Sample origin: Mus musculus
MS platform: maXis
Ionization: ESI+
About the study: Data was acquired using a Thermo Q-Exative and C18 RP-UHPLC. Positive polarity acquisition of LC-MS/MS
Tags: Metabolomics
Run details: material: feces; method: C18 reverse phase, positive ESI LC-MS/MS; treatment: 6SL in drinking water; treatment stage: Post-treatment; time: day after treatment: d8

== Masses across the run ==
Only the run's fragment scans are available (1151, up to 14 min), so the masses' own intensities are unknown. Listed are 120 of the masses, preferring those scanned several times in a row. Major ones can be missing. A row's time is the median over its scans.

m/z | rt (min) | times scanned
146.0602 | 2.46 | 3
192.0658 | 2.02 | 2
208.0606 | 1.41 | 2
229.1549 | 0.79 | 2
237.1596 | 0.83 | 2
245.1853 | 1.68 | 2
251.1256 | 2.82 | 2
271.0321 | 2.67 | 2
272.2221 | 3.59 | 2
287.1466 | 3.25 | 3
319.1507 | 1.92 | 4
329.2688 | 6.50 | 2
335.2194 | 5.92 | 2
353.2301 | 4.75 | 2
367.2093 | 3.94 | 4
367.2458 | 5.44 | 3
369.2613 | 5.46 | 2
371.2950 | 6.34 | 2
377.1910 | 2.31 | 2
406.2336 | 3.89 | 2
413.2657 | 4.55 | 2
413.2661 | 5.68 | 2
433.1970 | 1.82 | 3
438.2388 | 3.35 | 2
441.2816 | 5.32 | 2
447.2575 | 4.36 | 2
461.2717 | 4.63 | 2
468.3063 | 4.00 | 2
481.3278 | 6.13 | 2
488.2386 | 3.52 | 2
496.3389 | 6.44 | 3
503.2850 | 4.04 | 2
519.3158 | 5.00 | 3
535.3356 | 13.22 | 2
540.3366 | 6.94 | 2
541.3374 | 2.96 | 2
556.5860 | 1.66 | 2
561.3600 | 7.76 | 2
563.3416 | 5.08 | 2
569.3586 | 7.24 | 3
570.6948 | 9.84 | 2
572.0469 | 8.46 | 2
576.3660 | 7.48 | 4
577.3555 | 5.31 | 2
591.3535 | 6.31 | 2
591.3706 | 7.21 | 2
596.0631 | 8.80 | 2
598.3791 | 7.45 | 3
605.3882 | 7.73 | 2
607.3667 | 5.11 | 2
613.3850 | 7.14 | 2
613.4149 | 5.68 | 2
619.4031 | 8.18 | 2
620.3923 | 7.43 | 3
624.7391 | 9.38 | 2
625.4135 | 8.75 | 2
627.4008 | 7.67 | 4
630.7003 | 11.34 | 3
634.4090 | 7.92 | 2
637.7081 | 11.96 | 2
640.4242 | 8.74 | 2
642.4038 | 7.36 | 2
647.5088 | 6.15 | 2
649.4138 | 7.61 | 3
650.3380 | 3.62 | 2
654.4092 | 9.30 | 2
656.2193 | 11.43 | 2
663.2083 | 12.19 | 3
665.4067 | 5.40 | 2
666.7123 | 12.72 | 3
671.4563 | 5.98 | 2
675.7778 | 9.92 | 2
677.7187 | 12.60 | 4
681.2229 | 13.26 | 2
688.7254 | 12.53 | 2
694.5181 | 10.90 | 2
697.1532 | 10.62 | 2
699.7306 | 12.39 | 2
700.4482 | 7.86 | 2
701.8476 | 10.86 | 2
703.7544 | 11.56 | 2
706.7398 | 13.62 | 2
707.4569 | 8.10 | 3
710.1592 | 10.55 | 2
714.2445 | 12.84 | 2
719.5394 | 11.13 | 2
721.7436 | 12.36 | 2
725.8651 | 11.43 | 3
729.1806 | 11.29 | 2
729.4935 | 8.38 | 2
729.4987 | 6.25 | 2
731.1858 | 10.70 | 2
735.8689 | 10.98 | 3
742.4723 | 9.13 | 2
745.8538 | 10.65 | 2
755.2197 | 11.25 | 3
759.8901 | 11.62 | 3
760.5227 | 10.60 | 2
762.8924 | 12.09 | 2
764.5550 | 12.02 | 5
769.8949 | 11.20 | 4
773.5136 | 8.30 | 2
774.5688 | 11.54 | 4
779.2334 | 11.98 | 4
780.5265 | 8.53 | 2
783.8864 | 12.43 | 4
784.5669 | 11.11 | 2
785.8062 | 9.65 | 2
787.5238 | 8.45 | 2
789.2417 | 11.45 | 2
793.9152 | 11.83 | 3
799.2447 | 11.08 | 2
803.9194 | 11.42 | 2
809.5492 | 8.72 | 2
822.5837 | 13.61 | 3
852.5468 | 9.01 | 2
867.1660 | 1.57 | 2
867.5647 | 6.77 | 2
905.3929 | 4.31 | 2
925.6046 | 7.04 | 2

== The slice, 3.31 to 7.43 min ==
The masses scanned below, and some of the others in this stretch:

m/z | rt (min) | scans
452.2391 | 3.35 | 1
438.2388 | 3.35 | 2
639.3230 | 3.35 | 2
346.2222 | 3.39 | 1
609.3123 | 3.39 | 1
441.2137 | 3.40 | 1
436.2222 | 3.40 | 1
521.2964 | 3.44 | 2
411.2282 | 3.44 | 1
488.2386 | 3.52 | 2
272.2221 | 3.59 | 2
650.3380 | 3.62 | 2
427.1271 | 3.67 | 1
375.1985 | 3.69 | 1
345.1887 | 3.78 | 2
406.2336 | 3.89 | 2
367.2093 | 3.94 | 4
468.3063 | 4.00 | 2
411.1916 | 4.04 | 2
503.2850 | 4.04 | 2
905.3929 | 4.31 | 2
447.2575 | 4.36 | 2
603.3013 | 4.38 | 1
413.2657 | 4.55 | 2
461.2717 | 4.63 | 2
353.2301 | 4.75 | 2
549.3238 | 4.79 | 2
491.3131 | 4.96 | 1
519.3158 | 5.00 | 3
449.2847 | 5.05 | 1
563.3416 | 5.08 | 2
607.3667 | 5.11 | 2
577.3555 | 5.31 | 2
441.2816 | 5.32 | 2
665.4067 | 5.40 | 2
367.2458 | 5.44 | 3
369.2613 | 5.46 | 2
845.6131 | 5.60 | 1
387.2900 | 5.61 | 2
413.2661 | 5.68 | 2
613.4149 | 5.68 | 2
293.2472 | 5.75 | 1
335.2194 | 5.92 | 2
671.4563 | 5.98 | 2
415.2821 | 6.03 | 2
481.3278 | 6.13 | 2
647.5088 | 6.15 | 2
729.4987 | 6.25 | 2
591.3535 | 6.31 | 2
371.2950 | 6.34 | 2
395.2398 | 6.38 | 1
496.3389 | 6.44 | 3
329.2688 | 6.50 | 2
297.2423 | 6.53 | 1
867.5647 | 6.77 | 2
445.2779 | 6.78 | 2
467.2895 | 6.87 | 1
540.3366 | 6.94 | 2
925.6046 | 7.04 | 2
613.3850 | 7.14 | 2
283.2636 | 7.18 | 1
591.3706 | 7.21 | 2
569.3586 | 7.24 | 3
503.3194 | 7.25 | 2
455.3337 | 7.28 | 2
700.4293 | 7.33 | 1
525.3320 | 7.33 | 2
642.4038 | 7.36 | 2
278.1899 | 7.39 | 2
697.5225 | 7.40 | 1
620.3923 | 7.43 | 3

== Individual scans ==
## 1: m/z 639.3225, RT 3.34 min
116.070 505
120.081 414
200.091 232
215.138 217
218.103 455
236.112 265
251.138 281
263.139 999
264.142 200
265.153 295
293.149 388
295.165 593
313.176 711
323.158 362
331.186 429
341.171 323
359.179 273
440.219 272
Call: Tentative composition C30H47N4O11+.
Candidates for C30H46N4O11 [M+H]+, with the chance of each:
CC(C)CC(NC(=O)C(NCC(=O)C(O)C(O)C(O)CO)C(C)O)C(=O)NC(Cc1ccccc1)C(=O)N1CCCC1C(=O)O (in silico) 0.14
not listed 0.86
Annotated peaks:
m/z 440.219 C26H32O6+•
m/z 341.171 C16H25N2O6+
m/z 331.186 C15H27N2O6+
m/z 313.176 C15H25N2O5+
m/z 295.165 C15H23N2O4+
m/z 293.149 C15H21N2O4+
m/z 263.139 C14H19N2O3+
m/z 251.138 C13H19N2O3+
m/z 236.112 C9H18NO6+
m/z 218.103 C9H16NO5+
m/z 215.138 C10H19N2O3+
m/z 200.091 C9H14NO4+
m/z 120.081 C8H10N+
m/z 116.070 C5H10NO2+

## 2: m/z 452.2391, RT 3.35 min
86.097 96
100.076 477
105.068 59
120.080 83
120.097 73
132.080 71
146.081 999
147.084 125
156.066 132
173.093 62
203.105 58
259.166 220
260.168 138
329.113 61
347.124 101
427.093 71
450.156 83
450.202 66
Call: Tentative composition C22H34N3O7+. A better scan would help confirm this.
Annotated peaks:
m/z 259.166 C12H23N2O4+ loss of C10H11NO3
m/z 156.066 C7H10NO3+
m/z 146.081 C6H12NO3+
m/z 132.080 C9H10N+
m/z 120.080 C8H10N+
m/z 100.076 C5H10NO+
m/z 86.097 C5H12N+

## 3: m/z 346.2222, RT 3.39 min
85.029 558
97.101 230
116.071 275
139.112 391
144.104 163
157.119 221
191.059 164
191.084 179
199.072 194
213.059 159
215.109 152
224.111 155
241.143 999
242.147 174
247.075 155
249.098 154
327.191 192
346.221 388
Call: Tentative composition C17H32NO6+. The call may need more than this one scan. Some main peaks are unassigned, so the spectrum may be mixed.

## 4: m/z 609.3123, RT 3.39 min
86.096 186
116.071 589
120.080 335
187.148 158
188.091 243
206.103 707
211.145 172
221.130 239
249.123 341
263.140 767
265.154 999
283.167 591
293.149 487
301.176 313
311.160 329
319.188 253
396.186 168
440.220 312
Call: Ion C29H45N4O10+, likely [M+H]+ of C29H44N4O10; structure open.
Annotated peaks:
m/z 440.220 C26H32O6+•
m/z 396.186 C16H30NO10+
m/z 319.188 C14H27N2O6+
m/z 311.160 C15H23N2O5+
m/z 301.176 C14H25N2O5+
m/z 293.149 C15H21N2O4+
m/z 283.167 C14H23N2O4+
m/z 265.154 C14H21N2O3+
m/z 263.140 C14H19N2O3+
m/z 249.123 C13H17N2O3+
m/z 211.145 C11H19N2O2+
m/z 206.103 C8H16NO5+
m/z 188.091 C8H14NO4+
m/z 187.148 C14H19+
m/z 120.080 C8H10N+
m/z 116.071 C5H10NO2+
m/z 86.096 C5H12N+

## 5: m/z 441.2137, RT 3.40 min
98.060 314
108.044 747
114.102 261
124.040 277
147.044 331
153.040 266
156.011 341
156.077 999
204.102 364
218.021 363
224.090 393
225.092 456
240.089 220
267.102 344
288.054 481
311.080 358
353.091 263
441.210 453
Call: Tentative composition C23H29N4O5+.
Annotated peaks:
m/z 441.210 C23H29N4O5+ precursor
m/z 311.080 C17H13NO5+•
m/z 267.102 C17H15O3+ loss of C6H14N4O2
m/z 240.089 C14H12N2O2+•
m/z 204.102 C12H14NO2+
m/z 156.077 C6H10N3O2+
m/z 153.040 C5H5N4O2+
m/z 147.044 C9H7O2+
m/z 124.040 C6H6NO2+
m/z 114.102 C5H12N3+
m/z 108.044 C6H6NO+
m/z 98.060 C5H8NO+

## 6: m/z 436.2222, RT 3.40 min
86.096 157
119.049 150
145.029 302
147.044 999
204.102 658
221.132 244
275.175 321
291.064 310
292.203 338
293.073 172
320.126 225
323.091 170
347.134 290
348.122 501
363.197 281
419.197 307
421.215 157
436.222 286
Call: Tentative composition C25H30N3O4+.
Annotated peaks:
m/z 436.222 C25H30N3O4+ precursor
m/z 419.197 C25H27N2O4+ loss of NH3
m/z 363.197 C24H27O3+ loss of CH3N3O
m/z 348.122 C21H18NO4+ loss of C4H12N2
m/z 323.091 C17H13N3O4+•
m/z 320.126 C20H18NO3+ loss of C5H12N2O
m/z 291.064 C18H11O4+ loss of C7H19N3
m/z 275.175 C16H23N2O2+ loss of C9H7NO2
m/z 221.132 C17H17+
m/z 204.102 C12H14NO2+
m/z 147.044 C9H7O2+
m/z 145.029 C9H5O2+
m/z 119.049 C8H7O+
m/z 86.096 C5H12N+

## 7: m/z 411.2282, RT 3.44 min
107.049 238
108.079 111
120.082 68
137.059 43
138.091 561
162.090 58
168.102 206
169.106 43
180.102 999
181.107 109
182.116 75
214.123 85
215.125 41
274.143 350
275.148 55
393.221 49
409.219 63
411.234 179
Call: Ion C24H31N2O4+, likely [M+H]+ of C24H30N2O4; structure open. A better scan would help confirm this.
Annotated peaks:
m/z 274.143 C16H20NO3+ loss of C8H11NO
m/z 214.123 C14H16NO+ loss of C10H15NO3
m/z 180.102 C10H14NO2+
m/z 168.102 C9H14NO2+
m/z 162.090 C10H12NO+
m/z 138.091 C8H12NO+
m/z 137.059 C8H9O2+
m/z 107.049 C7H7O+

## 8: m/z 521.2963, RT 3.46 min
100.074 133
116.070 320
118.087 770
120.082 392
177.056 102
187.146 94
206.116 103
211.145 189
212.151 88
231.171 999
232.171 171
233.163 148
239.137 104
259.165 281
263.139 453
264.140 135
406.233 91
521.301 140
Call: Tentative composition C26H41N4O7+.
Annotated peaks:
m/z 521.301 C26H41N4O7+ precursor
m/z 406.233 C21H32N3O5+ loss of C5H9NO2
m/z 263.139 C14H19N2O3+
m/z 259.165 C12H23N2O4+
m/z 233.163 C14H21N2O+
m/z 231.171 C11H23N2O3+
m/z 177.056 C13H7N+•
m/z 118.087 C5H12NO2+
m/z 116.070 C5H10NO2+

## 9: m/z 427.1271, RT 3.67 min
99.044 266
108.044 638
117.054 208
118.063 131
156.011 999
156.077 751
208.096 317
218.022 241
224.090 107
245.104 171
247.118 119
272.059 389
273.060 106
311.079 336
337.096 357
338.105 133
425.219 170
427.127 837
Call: Ion C17H23N4O7S+, likely [M+H]+ of C17H22N4O7S; structure open. Class: Benzene and substituted derivatives.
Annotated peaks:
m/z 427.127 C17H23N4O7S+ precursor
m/z 338.105 C16H20NO5S+ loss of CH3N3O2
m/z 337.096 C14H17N4O4S+ loss of C3H6O3
m/z 311.079 C12H15N4O4S+ loss of C5H8O3
m/z 272.059 C11H14NO5S+ loss of C6H9N3O2
m/z 218.022 C6H8N3O4S+
m/z 208.096 C11H14NO3+
m/z 156.077 C6H10N3O2+
m/z 156.011 C6H6NO2S+
m/z 117.054 C5H9O3+
m/z 108.044 C6H6NO+
m/z 99.044 C5H7O2+

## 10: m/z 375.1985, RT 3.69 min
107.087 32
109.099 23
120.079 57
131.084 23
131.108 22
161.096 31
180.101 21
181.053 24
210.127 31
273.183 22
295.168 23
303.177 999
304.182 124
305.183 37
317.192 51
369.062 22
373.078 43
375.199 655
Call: Ion C16H32NaO8+, likely [M+Na]+ of C16H32O8; structure open.
Candidates for C16H32O8 [M+Na]+, with the chance of each:
CCCOCCOCCOCCOCCOCCOCCC(=O)O 0.09
CC(C)OCCOCCOCCOCCOCCOCCC(=O)O 0.04
not listed 0.87
Annotated peaks:
m/z 375.199 C16H32NaO8+ precursor
m/z 317.192 C14H30NaO6+ loss of C2H2O2
m/z 303.177 C13H28NaO6+ loss of C3H4O2

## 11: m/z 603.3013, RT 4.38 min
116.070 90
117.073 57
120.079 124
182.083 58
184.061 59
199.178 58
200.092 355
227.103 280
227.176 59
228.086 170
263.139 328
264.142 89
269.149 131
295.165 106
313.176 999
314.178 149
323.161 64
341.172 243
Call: Ion C30H43N4O9+, likely [M+H]+ of C30H42N4O9; structure open.
Annotated peaks:
m/z 341.172 C16H25N2O6+
m/z 323.161 C16H23N2O5+
m/z 313.176 C15H25N2O5+
m/z 295.165 C15H23N2O4+
m/z 269.149 C13H21N2O4+
m/z 263.139 C14H19N2O3+
m/z 228.086 C10H14NO5+
m/z 227.176 C12H23N2O2+
m/z 227.103 C10H15N2O4+
m/z 200.092 C9H14NO4+
m/z 184.061 C8H10NO4+
m/z 116.070 C5H10NO2+

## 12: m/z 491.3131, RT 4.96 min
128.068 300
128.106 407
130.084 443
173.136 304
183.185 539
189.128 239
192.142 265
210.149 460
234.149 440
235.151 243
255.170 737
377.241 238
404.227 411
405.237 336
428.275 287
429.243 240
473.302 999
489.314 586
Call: Ion formula C27H43N2O6+; adduct and structure open.
Annotated peaks:
m/z 473.302 C27H41N2O5+ loss of H2O
m/z 405.237 C22H33N2O5+ loss of C5H10O
m/z 255.170 C13H23N2O3+
m/z 234.149 C14H20NO2+
m/z 210.149 C12H20NO2+
m/z 189.128 C13H17O+
m/z 183.185 C11H23N2+
m/z 128.106 C7H14NO+

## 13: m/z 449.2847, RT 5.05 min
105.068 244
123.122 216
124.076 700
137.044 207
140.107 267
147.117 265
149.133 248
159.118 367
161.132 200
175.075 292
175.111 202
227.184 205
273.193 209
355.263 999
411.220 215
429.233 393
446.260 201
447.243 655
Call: Small ions: 161.132 C12H17+, 149.133 C11H17+, 147.117 C11H15+, 140.107 C8H14NO+, 124.076 C7H10NO+.

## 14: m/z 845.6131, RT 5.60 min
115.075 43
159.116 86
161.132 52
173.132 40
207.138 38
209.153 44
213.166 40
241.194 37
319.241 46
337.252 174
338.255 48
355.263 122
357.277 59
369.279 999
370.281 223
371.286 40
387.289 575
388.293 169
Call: Ion formula C50H85O10+; adduct and structure open.
Annotated peaks:
m/z 387.289 C25H39O3+
m/z 369.279 C25H37O2+
m/z 357.277 C24H37O2+
m/z 355.263 C24H35O2+
m/z 337.252 C24H33O+
m/z 319.241 C24H31+
m/z 209.153 C13H21O2+
m/z 173.132 C13H17+
m/z 161.132 C12H17+
m/z 159.116 C12H15+
m/z 115.075 C6H11O2+

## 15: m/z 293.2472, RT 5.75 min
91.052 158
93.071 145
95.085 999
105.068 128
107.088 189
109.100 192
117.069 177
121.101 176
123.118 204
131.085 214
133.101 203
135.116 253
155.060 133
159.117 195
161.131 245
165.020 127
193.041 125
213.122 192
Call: Ion formula C19H33O2+; adduct and structure open.
Candidates for C19H32O2 [M+H]+, with the chance of each:
5alpha-Androstane-11beta,17beta-diol, CC12CC(O)C3C(CCC4CCCCC43C)C1CCC2O 0.05
Androstane-3,17-diol, CC12CCC3C(CCC4CC(O)CCC43C)C1CCC2O 0.05
CC12CCC3C(CCC4CC(O)CCC43C)C1CC(O)C2 0.04
not listed 0.86
Annotated peaks:
m/z 161.131 C12H17+ loss of C7H16O2
m/z 159.117 C12H15+
m/z 135.116 C10H15+ loss of C9H18O2
m/z 133.101 C10H13+ loss of C9H20O2
m/z 131.085 C10H11+
m/z 123.118 C9H15+ loss of C10H18O2
m/z 121.101 C9H13+ loss of C10H20O2
m/z 117.069 C9H9+
m/z 109.100 C8H13+ loss of C11H20O2
m/z 95.085 C7H11+ loss of C12H22O2

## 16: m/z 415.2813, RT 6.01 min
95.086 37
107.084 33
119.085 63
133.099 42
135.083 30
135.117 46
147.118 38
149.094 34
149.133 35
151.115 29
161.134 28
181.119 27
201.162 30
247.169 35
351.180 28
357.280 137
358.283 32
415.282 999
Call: Ion formula C24H40NaO4+; adduct and structure open.
Annotated peaks:
m/z 415.282 C24H40NaO4+ precursor
m/z 357.280 C24H37O2+
m/z 247.169 C16H23O2+ loss of C8H17NaO2
m/z 181.119 C9H18NaO2+
m/z 149.133 C11H17+
m/z 149.094 C8H14NaO+
m/z 135.117 C10H15+
m/z 119.085 C9H11+
m/z 95.086 C7H11+

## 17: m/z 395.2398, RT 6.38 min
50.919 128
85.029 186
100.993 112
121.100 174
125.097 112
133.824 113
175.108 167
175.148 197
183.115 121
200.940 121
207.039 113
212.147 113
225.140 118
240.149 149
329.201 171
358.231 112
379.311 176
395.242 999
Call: Tentative composition C20H36NaO6+. Some main peaks are unassigned, so the spectrum may be mixed.

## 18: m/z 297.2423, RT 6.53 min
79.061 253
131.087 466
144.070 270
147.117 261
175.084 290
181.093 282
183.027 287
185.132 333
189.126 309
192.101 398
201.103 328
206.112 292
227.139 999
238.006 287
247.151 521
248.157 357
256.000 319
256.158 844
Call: Tentative composition C18H33O3+. Some main peaks are unassigned, so the spectrum may be mixed.

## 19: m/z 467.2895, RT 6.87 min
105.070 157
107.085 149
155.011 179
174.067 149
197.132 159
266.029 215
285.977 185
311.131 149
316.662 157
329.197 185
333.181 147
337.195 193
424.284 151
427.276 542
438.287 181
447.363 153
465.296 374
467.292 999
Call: Precursor loses HNCO to 424.284. Small ions: 107.085 C8H11+, 105.070 C8H9+.

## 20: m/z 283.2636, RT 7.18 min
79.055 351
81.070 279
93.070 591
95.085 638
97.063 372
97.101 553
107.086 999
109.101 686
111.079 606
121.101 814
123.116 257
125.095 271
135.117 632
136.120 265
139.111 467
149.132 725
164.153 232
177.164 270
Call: Ion C18H35O2+, likely [M+H]+ of C18H34O2; structure open.
Annotated peaks:
m/z 149.132 C11H17+
m/z 139.111 C9H15O+ loss of C9H20O
m/z 135.117 C10H15+
m/z 125.095 C8H13O+ loss of C10H22O
m/z 123.116 C9H15+ loss of C9H20O2
m/z 121.101 C9H13+
m/z 109.101 C8H13+ loss of C10H22O2
m/z 107.086 C8H11+
m/z 97.101 C7H13+ loss of C11H22O2
m/z 95.085 C7H11+ loss of C11H24O2
m/z 93.070 C7H9+
m/z 81.070 C6H9+
m/z 79.055 C6H7+

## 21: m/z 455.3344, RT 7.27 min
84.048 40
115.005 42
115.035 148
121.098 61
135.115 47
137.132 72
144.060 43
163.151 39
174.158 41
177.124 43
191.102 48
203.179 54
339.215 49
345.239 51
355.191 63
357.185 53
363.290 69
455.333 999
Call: Tentative composition C24H48NaO6+. A better scan would help confirm this.

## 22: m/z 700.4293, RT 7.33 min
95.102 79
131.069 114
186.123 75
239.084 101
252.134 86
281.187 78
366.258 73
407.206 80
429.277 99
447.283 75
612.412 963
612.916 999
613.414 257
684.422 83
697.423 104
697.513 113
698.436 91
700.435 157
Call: Unassigned.

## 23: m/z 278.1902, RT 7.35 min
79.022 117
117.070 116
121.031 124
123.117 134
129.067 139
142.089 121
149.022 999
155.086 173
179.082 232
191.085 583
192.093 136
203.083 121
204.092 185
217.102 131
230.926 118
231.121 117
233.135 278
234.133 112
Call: Ion formula C20H24N+; adduct and structure open. Some main peaks are unassigned, so the spectrum may be mixed.

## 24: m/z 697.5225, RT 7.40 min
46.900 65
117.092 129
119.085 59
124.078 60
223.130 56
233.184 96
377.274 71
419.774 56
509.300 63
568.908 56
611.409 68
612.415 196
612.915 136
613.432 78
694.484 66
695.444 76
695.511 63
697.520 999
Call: Small ions: 119.085 C9H11+.

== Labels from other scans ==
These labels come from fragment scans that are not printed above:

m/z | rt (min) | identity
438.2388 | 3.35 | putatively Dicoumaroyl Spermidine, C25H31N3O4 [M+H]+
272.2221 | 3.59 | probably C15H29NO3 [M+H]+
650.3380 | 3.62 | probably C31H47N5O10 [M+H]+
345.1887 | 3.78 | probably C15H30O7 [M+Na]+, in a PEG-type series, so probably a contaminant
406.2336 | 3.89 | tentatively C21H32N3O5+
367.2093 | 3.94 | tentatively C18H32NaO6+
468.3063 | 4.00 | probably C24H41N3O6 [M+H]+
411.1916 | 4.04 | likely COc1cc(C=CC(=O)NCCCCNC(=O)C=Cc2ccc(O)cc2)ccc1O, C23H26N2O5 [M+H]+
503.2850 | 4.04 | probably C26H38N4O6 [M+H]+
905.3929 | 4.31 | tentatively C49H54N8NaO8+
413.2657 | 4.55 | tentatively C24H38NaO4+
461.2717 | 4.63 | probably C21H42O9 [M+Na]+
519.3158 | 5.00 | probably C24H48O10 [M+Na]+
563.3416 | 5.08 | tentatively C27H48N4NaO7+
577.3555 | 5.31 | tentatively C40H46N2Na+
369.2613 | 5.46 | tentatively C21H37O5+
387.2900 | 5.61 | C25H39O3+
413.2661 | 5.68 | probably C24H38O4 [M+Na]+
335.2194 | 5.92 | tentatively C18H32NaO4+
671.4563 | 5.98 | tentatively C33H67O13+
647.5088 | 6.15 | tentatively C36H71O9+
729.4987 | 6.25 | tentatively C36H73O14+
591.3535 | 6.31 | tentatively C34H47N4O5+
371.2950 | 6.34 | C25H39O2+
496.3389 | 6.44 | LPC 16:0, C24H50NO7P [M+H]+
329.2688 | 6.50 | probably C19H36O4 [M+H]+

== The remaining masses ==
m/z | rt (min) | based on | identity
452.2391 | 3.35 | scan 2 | tentatively C22H34N3O7+
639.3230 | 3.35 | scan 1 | tentatively C30H47N4O11+
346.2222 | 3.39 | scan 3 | tentatively C17H32NO6+ (the spectrum may be mixed)
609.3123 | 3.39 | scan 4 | probably C29H44N4O10 [M+H]+
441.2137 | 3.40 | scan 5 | tentatively C23H29N4O5+
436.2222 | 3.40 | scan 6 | tentatively C25H30N3O4+
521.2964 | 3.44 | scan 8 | tentatively C26H41N4O7+
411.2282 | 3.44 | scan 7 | probably C24H30N2O4 [M+H]+
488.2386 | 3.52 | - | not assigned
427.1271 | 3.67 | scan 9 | probably C17H22N4O7S [M+H]+
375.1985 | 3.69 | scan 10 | probably C16H32O8 [M+Na]+
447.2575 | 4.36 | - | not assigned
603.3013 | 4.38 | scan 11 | probably C30H42N4O9 [M+H]+
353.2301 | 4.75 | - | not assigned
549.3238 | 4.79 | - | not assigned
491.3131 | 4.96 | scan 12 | C27H43N2O6+
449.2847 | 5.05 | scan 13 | not assigned
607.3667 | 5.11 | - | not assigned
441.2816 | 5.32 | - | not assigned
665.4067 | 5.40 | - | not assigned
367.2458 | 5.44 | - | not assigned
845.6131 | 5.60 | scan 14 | C50H85O10+
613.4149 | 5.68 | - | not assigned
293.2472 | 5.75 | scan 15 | C19H33O2+
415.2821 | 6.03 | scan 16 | C24H40NaO4+
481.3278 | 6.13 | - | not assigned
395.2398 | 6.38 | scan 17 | tentatively C20H36NaO6+ (the spectrum may be mixed)
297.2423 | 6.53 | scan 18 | tentatively C18H33O3+ (the spectrum may be mixed)
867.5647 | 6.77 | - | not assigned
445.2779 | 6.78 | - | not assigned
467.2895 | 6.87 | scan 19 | not assigned
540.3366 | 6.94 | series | likely an ethoxylated polymer, in a series with steps of C2H4O
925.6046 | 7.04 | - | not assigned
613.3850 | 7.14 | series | likely an ethoxylated polymer, in a series with steps of C2H4O
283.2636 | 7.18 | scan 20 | probably C18H34O2 [M+H]+
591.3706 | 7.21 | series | likely an ethoxylated polymer, in a series with steps of C2H4O
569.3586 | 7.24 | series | likely an ethoxylated polymer, in a series with steps of C2H4O
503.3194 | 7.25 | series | likely an ethoxylated polymer, in a series with steps of C2H4O
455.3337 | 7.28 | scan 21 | tentatively C24H48NaO6+
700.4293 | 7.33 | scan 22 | not assigned
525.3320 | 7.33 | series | likely an ethoxylated polymer, in a series with steps of C2H4O
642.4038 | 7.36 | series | likely an ethoxylated polymer, in a series with steps of C2H4O
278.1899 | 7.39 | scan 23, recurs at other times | probably C20H24N+ (the spectrum may be mixed) (perhaps background, or a peak's tail)
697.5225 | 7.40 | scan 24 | not assigned
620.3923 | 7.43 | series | likely an ethoxylated polymer, in a series with steps of C2H4O